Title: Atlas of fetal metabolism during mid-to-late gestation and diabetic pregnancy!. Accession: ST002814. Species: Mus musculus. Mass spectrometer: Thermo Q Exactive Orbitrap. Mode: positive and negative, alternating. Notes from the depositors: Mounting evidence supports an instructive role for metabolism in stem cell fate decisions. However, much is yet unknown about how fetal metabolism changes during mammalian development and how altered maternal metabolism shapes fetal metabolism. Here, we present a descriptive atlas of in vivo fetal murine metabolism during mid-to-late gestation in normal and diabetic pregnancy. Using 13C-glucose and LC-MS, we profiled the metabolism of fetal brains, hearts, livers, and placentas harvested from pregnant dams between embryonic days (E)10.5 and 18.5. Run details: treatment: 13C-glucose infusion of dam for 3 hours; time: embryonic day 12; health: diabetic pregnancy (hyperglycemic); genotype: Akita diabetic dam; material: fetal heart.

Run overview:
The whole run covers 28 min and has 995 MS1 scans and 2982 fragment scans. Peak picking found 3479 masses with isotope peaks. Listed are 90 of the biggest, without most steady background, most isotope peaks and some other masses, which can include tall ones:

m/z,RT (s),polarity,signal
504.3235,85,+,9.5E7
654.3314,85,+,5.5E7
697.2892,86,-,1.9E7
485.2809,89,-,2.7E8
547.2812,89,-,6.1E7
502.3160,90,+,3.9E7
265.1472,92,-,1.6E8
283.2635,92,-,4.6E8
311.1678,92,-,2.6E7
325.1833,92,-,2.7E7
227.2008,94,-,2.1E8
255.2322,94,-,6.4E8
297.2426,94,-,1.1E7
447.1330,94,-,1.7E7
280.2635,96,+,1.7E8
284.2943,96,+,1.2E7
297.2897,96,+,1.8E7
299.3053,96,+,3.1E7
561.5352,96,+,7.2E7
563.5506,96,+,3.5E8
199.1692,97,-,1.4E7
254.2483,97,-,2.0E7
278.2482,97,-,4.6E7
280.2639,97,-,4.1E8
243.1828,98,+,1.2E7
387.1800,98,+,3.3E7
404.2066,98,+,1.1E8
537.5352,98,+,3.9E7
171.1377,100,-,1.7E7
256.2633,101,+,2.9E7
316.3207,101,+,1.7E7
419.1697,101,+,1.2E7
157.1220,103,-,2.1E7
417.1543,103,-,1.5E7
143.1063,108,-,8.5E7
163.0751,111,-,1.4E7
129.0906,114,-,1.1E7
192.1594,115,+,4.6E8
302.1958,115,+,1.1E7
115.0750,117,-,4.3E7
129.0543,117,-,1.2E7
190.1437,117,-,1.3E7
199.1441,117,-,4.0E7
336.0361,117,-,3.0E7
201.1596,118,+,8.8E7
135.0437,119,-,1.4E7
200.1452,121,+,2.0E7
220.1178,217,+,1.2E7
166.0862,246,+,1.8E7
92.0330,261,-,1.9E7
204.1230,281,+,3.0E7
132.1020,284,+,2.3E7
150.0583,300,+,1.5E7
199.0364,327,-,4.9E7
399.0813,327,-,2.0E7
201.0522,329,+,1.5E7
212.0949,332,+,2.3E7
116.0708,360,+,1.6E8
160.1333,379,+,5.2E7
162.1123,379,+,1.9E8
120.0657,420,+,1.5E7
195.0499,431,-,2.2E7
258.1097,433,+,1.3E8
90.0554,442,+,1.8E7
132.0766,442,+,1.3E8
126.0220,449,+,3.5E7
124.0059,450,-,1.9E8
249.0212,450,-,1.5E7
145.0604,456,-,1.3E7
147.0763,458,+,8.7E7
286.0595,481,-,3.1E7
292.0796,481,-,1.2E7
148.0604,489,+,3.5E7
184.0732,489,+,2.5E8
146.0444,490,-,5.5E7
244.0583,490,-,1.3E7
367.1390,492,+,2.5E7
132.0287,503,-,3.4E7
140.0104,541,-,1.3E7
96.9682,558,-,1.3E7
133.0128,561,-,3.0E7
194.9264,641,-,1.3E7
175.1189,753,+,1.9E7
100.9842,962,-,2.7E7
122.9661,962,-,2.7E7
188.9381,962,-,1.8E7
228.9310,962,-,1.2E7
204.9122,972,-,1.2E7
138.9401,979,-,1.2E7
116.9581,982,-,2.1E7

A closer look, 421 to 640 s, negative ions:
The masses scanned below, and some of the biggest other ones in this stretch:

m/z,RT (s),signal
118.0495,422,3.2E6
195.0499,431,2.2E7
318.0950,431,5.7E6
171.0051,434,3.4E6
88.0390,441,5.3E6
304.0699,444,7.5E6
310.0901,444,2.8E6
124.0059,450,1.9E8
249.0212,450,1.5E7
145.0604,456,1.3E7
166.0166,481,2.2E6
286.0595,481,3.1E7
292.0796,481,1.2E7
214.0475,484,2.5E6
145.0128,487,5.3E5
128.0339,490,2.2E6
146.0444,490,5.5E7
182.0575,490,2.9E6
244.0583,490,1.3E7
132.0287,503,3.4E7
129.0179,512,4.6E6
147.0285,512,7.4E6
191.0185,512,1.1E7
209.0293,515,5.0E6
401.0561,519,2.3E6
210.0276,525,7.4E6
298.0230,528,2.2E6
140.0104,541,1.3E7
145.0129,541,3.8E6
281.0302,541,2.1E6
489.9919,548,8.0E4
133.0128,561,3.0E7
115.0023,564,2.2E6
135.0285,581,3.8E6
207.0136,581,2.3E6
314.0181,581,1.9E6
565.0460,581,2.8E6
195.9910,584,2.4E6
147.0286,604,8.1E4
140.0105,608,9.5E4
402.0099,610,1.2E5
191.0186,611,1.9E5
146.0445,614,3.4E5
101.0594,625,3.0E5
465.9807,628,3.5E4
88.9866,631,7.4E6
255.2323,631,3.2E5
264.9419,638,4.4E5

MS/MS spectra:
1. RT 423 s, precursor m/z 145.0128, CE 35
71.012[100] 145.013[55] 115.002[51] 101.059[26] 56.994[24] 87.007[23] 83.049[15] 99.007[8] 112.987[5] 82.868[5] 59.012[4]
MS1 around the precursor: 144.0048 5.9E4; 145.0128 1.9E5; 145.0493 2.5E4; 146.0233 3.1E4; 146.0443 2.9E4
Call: Precursor loses CH2O to 115.002, C2H2O3 to 71.012.

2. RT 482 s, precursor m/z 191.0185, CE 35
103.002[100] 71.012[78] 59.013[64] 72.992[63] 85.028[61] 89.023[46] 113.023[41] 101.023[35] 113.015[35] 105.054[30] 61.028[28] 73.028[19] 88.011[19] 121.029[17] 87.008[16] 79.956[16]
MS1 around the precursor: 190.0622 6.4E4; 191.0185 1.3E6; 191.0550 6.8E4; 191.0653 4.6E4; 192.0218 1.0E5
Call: Ion formula probably C6H7O7-.

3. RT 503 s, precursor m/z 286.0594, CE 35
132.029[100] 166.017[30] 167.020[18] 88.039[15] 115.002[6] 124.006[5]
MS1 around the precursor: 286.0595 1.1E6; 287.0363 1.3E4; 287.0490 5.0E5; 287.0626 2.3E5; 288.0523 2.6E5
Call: Ion formula probably C8H16NO8S-. A better scan would help confirm this.

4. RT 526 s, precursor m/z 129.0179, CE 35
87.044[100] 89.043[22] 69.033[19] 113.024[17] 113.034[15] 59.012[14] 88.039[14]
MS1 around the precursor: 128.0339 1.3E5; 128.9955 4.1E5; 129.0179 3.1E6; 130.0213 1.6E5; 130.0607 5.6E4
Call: Ion formula probably C5H5O4-. Some main peaks are unassigned, so the spectrum may be mixed.

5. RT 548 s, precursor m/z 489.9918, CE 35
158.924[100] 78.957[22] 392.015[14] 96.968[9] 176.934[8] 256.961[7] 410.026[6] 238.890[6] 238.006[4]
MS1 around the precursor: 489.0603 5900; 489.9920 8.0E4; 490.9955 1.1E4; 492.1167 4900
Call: Tentatively Deoxyadenosine triphosphate, Nc1ncnc2c1ncn2C1CC(O)C(COP(=O)(O)OP(=O)(O)OP(=O)(O)O)O1 (C10H16N5O12P3, [M-H]-). Some main peaks are unassigned, so the spectrum may be mixed.

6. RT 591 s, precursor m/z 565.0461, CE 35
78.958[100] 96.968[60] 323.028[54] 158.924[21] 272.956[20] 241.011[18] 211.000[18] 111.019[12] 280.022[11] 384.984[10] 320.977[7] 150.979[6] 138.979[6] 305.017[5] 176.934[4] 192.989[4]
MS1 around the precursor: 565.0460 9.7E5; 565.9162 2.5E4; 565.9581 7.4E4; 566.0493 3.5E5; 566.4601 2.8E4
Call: Likely Uridine diphosphate glucose, O=c1nc(O)ccn1C1OC(COP(=O)(O)OP(=O)(O)OC2OC(CO)C(O)C(O)C2O)C(O)C1O or a close isomer (C15H24N2O17P2, [M-H]-).

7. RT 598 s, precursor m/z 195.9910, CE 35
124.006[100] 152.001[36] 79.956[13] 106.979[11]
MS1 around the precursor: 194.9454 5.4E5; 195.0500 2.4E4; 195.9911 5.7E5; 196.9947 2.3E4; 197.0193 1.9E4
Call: Likely formula C4H7NO6S ([M-H]-, ion C4H6NO6S-).

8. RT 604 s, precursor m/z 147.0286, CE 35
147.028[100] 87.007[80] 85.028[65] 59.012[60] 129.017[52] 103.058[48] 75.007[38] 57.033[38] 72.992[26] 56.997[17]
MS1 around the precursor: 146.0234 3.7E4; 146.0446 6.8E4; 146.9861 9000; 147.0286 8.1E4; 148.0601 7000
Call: Precursor loses H2O to 129.017, C2H4O2 to 87.007.

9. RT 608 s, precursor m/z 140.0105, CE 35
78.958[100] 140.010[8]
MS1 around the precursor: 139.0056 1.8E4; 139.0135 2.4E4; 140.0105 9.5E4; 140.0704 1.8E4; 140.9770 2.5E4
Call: Reads as inorganic or metal-containing ion. Estimated probability 0.65.

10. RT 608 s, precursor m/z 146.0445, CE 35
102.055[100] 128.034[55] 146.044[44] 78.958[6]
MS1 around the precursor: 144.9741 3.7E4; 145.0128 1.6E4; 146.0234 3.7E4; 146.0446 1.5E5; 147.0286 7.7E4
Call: Ion formula probably C5H8NO4-. A better scan would help confirm this.

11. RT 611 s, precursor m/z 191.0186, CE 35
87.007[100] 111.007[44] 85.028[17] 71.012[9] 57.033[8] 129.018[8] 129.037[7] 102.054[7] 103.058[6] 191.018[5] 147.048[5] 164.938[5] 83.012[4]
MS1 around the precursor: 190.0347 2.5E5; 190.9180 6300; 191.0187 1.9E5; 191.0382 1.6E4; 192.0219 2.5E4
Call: Likely formula C6H8O7 ([M-H]-, ion C6H7O7-).

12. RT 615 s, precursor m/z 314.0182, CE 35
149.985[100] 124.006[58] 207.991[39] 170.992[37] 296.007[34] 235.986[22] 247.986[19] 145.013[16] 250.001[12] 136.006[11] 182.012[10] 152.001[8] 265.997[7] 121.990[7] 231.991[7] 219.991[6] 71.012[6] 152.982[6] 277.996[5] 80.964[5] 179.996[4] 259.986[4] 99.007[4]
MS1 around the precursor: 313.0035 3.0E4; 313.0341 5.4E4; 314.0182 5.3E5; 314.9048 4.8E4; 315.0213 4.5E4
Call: Ion formula probably C8H12NO10S-. Another ion of the same compound would help confirm this.

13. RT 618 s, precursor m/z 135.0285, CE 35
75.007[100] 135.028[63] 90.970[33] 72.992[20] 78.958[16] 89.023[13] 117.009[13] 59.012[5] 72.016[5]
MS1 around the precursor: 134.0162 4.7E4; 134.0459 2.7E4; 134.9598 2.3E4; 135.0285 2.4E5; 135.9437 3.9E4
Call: Precursor loses CH2O2 to 89.023, C2H4O2 to 75.007.

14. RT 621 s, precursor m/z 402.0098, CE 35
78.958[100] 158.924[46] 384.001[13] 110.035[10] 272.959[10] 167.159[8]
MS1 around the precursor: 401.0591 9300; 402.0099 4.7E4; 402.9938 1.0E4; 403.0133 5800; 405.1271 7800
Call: Ion formula C9H14N3O11P2-; adduct and structure open. A better scan would help confirm this. Some main peaks are unassigned, so the spectrum may be mixed.

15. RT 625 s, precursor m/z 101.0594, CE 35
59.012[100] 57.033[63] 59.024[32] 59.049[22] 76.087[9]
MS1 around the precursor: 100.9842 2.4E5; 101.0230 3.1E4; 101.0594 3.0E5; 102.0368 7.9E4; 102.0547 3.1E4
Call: Precursor loses C2H2O to 59.049, C3H6 to 59.012.

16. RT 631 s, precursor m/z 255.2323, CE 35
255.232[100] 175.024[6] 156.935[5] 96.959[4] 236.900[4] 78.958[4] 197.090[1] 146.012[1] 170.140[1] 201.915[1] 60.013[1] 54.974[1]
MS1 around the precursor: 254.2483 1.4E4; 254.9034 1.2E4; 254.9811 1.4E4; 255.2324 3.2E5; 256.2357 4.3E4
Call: Ion formula C16H31O2-; adduct and structure open.

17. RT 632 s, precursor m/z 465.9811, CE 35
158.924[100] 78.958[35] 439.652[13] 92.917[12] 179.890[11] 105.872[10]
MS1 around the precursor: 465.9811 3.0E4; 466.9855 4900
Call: Ion formula C9H15N3O13P3-; adduct and structure open. Some main peaks are unassigned, so the spectrum may be mixed.

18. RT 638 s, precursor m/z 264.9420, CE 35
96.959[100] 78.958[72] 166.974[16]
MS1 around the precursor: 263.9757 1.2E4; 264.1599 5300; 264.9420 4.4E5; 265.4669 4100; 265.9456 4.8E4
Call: Reads as inorganic or metal-containing ion. Estimated probability 0.80.

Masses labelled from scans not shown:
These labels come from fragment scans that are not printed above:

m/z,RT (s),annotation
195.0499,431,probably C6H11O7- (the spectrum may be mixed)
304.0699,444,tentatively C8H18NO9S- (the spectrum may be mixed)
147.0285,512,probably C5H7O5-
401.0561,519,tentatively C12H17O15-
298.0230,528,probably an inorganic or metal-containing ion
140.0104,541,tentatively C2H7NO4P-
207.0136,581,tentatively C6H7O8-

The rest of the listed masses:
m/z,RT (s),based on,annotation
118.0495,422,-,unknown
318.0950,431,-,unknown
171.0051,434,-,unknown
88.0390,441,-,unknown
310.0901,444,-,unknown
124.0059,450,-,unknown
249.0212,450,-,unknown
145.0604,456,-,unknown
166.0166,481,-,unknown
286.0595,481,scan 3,tentatively C8H16NO8S-
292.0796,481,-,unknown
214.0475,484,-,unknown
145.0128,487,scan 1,unknown
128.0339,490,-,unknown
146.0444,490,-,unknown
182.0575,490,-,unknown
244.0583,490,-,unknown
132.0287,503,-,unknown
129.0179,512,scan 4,tentatively C5H5O4- (the spectrum may be mixed)
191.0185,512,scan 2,tentatively C6H7O7-
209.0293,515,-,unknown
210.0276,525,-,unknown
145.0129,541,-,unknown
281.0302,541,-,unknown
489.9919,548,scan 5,"tentatively Deoxyadenosine triphosphate, C10H16N5O12P3 [M-H]- (the spectrum may be mixed)"
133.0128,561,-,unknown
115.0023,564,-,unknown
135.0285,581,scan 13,unknown
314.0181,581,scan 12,tentatively C8H12NO10S-
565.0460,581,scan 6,"likely Uridine diphosphate glucose or an isomer, C15H24N2O17P2 [M-H]-"
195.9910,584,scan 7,probably C4H7NO6S [M-H]-
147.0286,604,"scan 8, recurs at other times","unknown (perhaps background, or a peak's tail)"
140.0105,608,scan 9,probably an inorganic or metal-containing ion
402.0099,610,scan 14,probably C9H14N3O11P2- (the spectrum may be mixed)
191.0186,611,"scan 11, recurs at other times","probably C6H8O7 [M-H]- (perhaps background, or a peak's tail)"
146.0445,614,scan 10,tentatively C5H8NO4-
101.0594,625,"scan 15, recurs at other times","unknown (perhaps background, or a peak's tail)"
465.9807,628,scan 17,probably C9H15N3O13P3- (the spectrum may be mixed)
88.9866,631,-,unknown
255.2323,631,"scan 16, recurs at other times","probably C16H31O2- (perhaps background, or a peak's tail)"
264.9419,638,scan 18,probably an inorganic or metal-containing ion